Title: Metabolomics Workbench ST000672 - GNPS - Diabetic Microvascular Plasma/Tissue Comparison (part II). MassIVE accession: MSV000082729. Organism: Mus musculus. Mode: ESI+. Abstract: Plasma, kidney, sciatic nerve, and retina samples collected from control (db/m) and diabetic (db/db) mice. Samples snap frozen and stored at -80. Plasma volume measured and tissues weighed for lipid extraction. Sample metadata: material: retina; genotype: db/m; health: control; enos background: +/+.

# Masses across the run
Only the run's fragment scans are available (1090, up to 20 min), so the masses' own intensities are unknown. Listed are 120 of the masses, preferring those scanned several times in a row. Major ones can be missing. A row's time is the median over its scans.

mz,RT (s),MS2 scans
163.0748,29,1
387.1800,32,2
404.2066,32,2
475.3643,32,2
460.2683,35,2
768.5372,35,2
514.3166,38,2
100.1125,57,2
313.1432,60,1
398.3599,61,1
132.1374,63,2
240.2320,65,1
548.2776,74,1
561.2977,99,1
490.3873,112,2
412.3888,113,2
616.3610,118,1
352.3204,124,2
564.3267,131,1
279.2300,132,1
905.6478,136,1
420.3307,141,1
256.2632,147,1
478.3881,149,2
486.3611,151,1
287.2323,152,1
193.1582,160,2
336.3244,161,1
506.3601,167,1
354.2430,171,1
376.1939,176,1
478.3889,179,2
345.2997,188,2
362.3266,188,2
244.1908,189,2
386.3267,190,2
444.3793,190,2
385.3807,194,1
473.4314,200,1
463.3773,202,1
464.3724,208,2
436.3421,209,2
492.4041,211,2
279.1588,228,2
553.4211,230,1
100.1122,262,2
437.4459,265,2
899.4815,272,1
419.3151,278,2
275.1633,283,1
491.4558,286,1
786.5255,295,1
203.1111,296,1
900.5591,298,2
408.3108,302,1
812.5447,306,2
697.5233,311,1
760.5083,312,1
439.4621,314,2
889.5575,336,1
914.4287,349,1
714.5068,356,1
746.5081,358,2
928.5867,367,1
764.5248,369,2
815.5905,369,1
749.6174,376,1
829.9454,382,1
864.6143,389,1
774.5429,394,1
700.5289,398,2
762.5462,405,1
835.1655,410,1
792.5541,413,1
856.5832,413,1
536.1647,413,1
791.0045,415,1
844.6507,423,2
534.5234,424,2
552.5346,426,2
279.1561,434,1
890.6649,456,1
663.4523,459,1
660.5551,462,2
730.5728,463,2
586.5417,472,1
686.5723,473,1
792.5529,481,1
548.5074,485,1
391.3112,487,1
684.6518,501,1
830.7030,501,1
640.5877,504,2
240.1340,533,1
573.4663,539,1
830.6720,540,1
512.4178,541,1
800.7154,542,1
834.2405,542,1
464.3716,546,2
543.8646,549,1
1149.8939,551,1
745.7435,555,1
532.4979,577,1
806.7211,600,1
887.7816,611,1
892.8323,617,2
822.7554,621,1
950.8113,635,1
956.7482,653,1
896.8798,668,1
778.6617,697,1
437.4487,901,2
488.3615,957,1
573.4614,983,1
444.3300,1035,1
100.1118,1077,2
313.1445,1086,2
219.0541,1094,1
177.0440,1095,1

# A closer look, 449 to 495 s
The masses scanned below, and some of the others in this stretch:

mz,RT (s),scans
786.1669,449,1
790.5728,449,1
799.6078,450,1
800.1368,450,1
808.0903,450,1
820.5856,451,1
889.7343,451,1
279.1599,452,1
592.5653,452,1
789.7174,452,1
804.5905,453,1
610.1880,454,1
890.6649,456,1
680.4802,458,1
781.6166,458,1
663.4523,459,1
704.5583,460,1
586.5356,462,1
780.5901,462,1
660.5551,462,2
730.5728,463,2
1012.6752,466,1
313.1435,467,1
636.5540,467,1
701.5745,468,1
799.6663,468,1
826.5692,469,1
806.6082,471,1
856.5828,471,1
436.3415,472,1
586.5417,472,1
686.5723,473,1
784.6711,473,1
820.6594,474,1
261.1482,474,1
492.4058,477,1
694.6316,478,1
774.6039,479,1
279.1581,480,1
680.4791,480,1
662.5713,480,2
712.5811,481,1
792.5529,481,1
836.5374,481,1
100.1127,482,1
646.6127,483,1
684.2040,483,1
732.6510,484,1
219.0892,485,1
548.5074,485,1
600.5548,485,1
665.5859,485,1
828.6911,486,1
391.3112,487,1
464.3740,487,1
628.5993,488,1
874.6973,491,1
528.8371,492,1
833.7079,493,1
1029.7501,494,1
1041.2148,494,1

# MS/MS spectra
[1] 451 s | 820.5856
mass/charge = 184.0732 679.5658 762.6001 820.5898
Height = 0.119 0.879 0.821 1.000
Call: Tentative composition C47H83NO8P+. Likely class: Glycerophospholipids.
Peaks:
  820.5898 precursor
  679.5658 C45H75O4+
  184.0732 C5H15NO4P+

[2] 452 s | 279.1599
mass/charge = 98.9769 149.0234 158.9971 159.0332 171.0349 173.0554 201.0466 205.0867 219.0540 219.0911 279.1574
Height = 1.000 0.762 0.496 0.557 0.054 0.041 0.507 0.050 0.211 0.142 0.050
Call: Likely calcium adduct ion: CaC10H27N2O4+.

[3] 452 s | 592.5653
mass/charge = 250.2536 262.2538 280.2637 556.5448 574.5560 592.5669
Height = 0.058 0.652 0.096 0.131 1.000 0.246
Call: Tentatively the lipid Cer 38:2;O2 (C38H73NO3, [M+H]+).
Peaks:
  592.5669 precursor
  574.5560 C38H72NO2+ loss of H2O
  556.5448 C38H70NO+ loss of 2 H2O
  280.2637 C18H34NO+
  262.2538 C18H32N+
  250.2536 C17H32N+

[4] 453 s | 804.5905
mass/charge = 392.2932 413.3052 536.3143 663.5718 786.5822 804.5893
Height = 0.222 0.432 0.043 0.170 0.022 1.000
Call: Tentatively the lipid PE O-42:7 (C47H82NO7P, [M+H]+).
Peaks:
  804.5893 precursor
  786.5822 C47H81NO6P+ loss of H2O
  663.5718 C45H75O3+
  536.3143 C29H47NO6P+

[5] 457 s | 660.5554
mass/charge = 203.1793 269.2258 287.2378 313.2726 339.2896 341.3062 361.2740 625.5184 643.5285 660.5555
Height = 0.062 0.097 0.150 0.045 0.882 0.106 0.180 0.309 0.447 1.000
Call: Fragments are those of a diacylglycerol. Mass fits DG 18:1_20:4, C41H70O5, as [M+NH4]+. Chain lengths come from the fragments; sn-positions and double-bond positions are open.
Peaks:
  660.5555 precursor
  643.5285 C41H71O5+ loss of NH3
  625.5184 C41H69O4+ loss of H2O + NH3
  361.2740 C23H37O3+
  341.3062 C21H41O3+
  339.2896 C21H39O3+
  313.2726 C19H37O3+
  287.2378 C20H31O+
  269.2258 C20H29+
  203.1793 C15H23+

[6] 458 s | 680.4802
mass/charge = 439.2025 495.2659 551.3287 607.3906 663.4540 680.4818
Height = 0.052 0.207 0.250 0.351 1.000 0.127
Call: [M+NH4]+ of C42H63O4P; probably Tris(2,4-di-tert-butylphenyl)phosphate, CC(C)(C)c1ccc(OP(=O)(Oc2ccc(C(C)(C)C)cc2C(C)(C)C)Oc2ccc(C(C)(C)C)cc2C(C)(C)C)c(C(C)(C)C)c1 or a near isomer. Likely class: Organic phosphoric acids and derivatives.
Possible structures for C42H63O4P [M+NH4]+ (probability):
  Tris(2,4-di-tert-butylphenyl)phosphate, CC(C)(C)c1ccc(OP(=O)(Oc2ccc(C(C)(C)C)cc2C(C)(C)C)Oc2ccc(C(C)(C)C)cc2C(C)(C)C)c(C(C)(C)C)c1: 36%
  tris(3,5-ditert-butylphenyl) phosphate, CC(C)(C)c1cc(OP(=O)(Oc2cc(C(C)(C)C)cc(C(C)(C)C)c2)Oc2cc(C(C)(C)C)cc(C(C)(C)C)c2)cc(C(C)(C)C)c1: 4%
  not listed: 60%
Peaks:
  680.4818 precursor
  663.4540 C42H64O4P+ loss of NH3
  607.3906 C38H56O4P+ loss of C4H11N
  551.3287 C34H48O4P+
  495.2659 C30H40O4P+
  439.2025 C26H32O4P+

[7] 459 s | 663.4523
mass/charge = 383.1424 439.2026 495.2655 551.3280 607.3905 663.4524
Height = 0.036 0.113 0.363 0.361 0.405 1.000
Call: Appears at about the same time as scan 6, and together they fit one molecule, C42H63O4P, as [M+NH4]+ there and [M+H]+ here. Tris(2,4-di-tert-butylphenyl)phosphate, C42H63O4P, [M+H]+, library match (level 2). SMILES CC(C)(C)c1ccc(OP(=O)(Oc2ccc(C(C)(C)C)cc2C(C)(C)C)Oc2ccc(C(C)(C)C)cc2C(C)(C)C)c(C(C)(C)C)c1.
Peaks:
  663.4524 precursor
  607.3905 C38H56O4P+ loss of C4H8
  551.3280 C34H48O4P+
  495.2655 C30H40O4P+
  439.2026 C26H32O4P+
  383.1424 C22H24O4P+

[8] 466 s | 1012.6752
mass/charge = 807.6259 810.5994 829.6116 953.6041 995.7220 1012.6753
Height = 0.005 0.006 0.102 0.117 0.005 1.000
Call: Tentative composition C60H96NNaO8P+. Likely class: Glycerophospholipids.
Peaks:
  1012.6753 precursor
  953.6041 C57H87NaO8P+ loss of C3H9N

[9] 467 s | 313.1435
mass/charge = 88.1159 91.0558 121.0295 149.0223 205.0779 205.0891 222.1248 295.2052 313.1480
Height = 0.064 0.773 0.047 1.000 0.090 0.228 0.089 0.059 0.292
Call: Tentative composition C19H21O4+. A better scan would help confirm this.

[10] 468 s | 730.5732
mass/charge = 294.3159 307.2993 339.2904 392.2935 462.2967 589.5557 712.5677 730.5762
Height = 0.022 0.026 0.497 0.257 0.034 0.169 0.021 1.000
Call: Likely formula C41H80NO7P ([M+H]+, ion C41H81NO7P+). Likely class: Glycerophospholipids.
Peaks:
  730.5762 precursor
  712.5677 C41H79NO6P+ loss of H2O
  589.5557 C39H73O3+
  462.2967 C23H45NO6P+
  339.2904 C21H39O3+
  307.2993 C21H39O+
  294.3159 C20H40N+

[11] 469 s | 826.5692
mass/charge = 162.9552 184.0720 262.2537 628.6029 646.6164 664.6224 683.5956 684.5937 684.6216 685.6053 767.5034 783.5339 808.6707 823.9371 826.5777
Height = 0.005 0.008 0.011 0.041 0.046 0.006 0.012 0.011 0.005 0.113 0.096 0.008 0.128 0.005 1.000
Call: Tentative composition C47H82NNaO7P+. This ion alone may not settle the call.
Peaks:
  826.5777 precursor
  783.5339 C45H77NaO7P+ loss of C2H5N
  767.5034 C44H73NaO7P+ loss of C3H9N
  646.6164 C42H80NO3+
  262.2537 C18H32N+

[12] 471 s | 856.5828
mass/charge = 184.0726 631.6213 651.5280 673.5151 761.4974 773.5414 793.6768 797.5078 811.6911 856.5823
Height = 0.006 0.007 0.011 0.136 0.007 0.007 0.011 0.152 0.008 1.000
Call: Likely formula C48H84NO8P ([M+Na]+, ion C48H84NNaO8P+). Likely class: Glycerophospholipids.
Peaks:
  856.5823 precursor
  797.5078 C45H75NaO8P+ loss of C3H9N
  773.5414 C44H79NaO7P+ loss of C4H5NO
  631.6213 C46H79+

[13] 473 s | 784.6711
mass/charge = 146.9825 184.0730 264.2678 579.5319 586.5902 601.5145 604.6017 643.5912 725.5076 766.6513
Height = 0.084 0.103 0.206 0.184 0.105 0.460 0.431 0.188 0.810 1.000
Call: Tentative composition C46H90NO8+. A better scan would help confirm this.
Peaks:
  766.6513 C46H88NO7+ loss of H2O
  643.5912 C39H79O6+
  604.6017 C40H78NO2+
  586.5902 C40H76NO+
  579.5319 C37H71O4+
  264.2678 C18H34N+

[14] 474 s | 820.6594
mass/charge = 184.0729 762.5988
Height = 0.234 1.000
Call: Tentatively the lipid HexCer 41:1;O2 (C47H91NO8, [M+Na]+). This ion alone may not settle the call.

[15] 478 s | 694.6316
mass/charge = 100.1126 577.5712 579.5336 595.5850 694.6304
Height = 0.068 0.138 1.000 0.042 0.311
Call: Tentative composition C43H84NO5+.
Peaks:
  694.6304 precursor
  595.5850 C42H75O+
  579.5336 C37H71O4+
  577.5712 C42H73+
  100.1126 C6H14N+

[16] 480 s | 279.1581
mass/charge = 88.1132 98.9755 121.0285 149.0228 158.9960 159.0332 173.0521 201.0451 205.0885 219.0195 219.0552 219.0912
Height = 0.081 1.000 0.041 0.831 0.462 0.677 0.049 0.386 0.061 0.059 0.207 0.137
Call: Likely calcium adduct ion: CaC10H27N2O4+.

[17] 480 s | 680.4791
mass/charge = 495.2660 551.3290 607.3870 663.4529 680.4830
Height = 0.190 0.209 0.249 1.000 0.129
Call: [M+NH4]+ of C42H63O4P; probably Tris(2,4-di-tert-butylphenyl)phosphate, CC(C)(C)c1ccc(OP(=O)(Oc2ccc(C(C)(C)C)cc2C(C)(C)C)Oc2ccc(C(C)(C)C)cc2C(C)(C)C)c(C(C)(C)C)c1 or a near isomer. Likely class: Organic phosphoric acids and derivatives.
Possible structures for C42H63O4P [M+NH4]+ (probability):
  Tris(2,4-di-tert-butylphenyl)phosphate, CC(C)(C)c1ccc(OP(=O)(Oc2ccc(C(C)(C)C)cc2C(C)(C)C)Oc2ccc(C(C)(C)C)cc2C(C)(C)C)c(C(C)(C)C)c1: 36%
  tris(3,5-ditert-butylphenyl) phosphate, CC(C)(C)c1cc(OP(=O)(Oc2cc(C(C)(C)C)cc(C(C)(C)C)c2)Oc2cc(C(C)(C)C)cc(C(C)(C)C)c2)cc(C(C)(C)C)c1: 4%
  not listed: 60%
Peaks:
  680.4830 precursor
  663.4529 C42H64O4P+ loss of NH3
  551.3290 C34H48O4P+
  495.2660 C30H40O4P+

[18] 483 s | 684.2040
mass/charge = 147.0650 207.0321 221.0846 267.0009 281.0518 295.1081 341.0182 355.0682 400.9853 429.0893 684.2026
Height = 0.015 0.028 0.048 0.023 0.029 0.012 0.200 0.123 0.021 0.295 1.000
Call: Reads as siloxane background ion.

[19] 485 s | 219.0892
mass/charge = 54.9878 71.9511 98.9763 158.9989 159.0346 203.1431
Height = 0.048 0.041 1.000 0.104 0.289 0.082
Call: Reads as metal adduct ion.

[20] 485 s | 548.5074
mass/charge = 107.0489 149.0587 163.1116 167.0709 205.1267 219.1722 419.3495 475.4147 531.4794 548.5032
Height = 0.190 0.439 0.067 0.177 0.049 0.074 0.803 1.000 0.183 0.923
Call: [M+NH4]+ of C35H62O3; probably Irganox 1076, CCCCCCCCCCCCCCCCCCOC(=O)CCc1cc(C(C)(C)C)c(O)c(C(C)(C)C)c1 or a near isomer. Likely class: Fatty Acyls.
Possible structures for C35H62O3 [M+NH4]+ (probability):
  Irganox 1076, CCCCCCCCCCCCCCCCCCOC(=O)CCc1cc(C(C)(C)C)c(O)c(C(C)(C)C)c1: 41%
  not listed: 59%
Peaks:
  548.5032 precursor
  531.4794 C35H63O3+ loss of NH3
  475.4147 C31H55O3+ loss of C4H11N
  419.3495 C27H47O3+
  167.0709 C9H11O3+
  163.1116 C11H15O+
  107.0489 C7H7O+

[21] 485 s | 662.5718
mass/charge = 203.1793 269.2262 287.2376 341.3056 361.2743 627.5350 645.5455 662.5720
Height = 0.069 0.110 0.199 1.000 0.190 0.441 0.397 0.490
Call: Fragments are those of a diacylglycerol. Mass fits DG 18:0_20:4, C41H72O5, as [M+NH4]+.
Peaks:
  662.5720 precursor
  645.5455 C41H73O5+ loss of NH3
  627.5350 C41H71O4+ loss of H2O + NH3
  361.2743 C23H37O3+
  341.3056 C21H41O3+
  287.2376 C20H31O+
  269.2262 C20H29+
  203.1793 C15H23+

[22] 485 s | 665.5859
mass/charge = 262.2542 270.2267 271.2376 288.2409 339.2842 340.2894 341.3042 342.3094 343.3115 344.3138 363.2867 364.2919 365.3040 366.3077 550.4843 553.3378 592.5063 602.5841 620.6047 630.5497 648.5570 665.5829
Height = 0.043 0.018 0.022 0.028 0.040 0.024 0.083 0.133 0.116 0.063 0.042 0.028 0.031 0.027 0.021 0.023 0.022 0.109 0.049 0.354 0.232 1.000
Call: Losses from the precursor: NH3 to 648.5570, H2O + NH3 to 630.5497.

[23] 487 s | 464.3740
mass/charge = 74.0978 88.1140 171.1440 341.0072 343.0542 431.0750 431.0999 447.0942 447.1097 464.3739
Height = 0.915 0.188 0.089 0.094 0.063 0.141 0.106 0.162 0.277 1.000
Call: Tentative composition C28H50NO4+. A better scan would help confirm this.

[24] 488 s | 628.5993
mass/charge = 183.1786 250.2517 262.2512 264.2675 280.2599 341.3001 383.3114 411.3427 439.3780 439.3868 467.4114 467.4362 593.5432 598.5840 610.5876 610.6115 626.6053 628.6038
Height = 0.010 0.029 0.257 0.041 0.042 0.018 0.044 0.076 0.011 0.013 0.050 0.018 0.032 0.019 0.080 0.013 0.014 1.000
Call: Tentative composition C42H78NO2+. A better scan would help confirm this.

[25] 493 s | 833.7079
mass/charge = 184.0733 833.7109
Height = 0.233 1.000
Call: Likely the lipid SM 42:0;O3 (C47H97N2O7P, [M+H]+).
Peaks:
  833.7109 precursor
  184.0733 C5H15NO4P+

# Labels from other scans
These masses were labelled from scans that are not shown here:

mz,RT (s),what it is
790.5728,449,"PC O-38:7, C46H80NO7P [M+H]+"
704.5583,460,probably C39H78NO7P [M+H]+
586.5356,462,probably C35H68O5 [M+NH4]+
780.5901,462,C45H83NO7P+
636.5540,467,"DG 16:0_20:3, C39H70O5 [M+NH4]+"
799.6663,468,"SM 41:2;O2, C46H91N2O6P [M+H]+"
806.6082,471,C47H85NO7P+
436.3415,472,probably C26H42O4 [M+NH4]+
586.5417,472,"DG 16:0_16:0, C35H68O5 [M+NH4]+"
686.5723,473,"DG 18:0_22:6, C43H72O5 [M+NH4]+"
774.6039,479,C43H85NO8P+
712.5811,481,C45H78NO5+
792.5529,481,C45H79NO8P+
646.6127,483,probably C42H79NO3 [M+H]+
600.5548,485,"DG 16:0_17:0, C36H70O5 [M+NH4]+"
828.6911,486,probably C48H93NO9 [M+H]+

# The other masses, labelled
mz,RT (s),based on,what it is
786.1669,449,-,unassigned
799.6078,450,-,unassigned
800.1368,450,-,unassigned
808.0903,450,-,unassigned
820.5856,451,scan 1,tentatively C47H83NO8P+
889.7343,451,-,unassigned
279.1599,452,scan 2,probably a calcium adduct ion
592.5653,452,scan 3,"tentatively Cer 38:2;O2, C38H73NO3 [M+H]+"
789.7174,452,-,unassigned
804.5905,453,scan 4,"tentatively PE O-42:7, C47H82NO7P [M+H]+"
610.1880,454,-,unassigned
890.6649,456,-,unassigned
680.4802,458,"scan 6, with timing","probably [M+NH4]+ of the molecule that gives 663.4523 (putatively Tris(2,4-di-tert-butylphenyl)phosphate), usually a lab contaminant"
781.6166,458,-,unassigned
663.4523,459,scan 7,"putatively Tris(2,4-di-tert-butylphenyl)phosphate, C42H63O4P [M+H]+, usually a lab contaminant"
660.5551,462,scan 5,"DG 18:1_20:4, C41H70O5 [M+NH4]+"
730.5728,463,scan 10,probably C41H80NO7P [M+H]+
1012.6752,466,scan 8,tentatively C60H96NNaO8P+
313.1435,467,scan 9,tentatively C19H21O4+
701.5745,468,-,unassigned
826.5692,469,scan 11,tentatively C47H82NNaO7P+
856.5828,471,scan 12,probably C48H84NO8P [M+Na]+
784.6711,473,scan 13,tentatively C46H90NO8+
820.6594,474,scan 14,"tentatively HexCer 41:1;O2, C47H91NO8 [M+Na]+"
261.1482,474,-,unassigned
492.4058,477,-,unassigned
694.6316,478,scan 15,tentatively C43H84NO5+
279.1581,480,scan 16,probably a calcium adduct ion
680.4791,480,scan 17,"likely Tris(2,4-di-tert-butylphenyl)phosphate or an isomer, C42H63O4P [M+NH4]+, usually a lab contaminant"
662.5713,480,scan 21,"DG 18:0_20:4, C41H72O5 [M+NH4]+"
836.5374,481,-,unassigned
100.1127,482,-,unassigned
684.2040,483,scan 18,probably a siloxane background ion
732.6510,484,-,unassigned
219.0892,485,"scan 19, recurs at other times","probably a metal adduct ion (perhaps background, or a peak's tail)"
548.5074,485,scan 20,"likely Irganox 1076 or an isomer, C35H62O3 [M+NH4]+, usually a lab contaminant"
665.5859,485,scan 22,unassigned
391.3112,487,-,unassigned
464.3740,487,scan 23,tentatively C28H50NO4+
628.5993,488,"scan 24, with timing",probably [M+H-H2O]+ of the molecule that gives 646.6127 (C42H79NO3)
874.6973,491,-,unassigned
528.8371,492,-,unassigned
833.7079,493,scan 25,"likely SM 42:0;O3, C47H97N2O7P [M+H]+"
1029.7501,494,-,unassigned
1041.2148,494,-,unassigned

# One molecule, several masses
- At 459 s, 2 masses probably come from one molecule, putatively Tris(2,4-di-tert-butylphenyl)phosphate (C42H63O4P), usually a lab contaminant: 663.4523 [M+H]+ and 680.4802 [M+NH4]+.
- At 483 s, 2 masses probably come from one molecule, C42H79NO3: 646.6127 [M+H]+ and 628.5993 [M+H-H2O]+.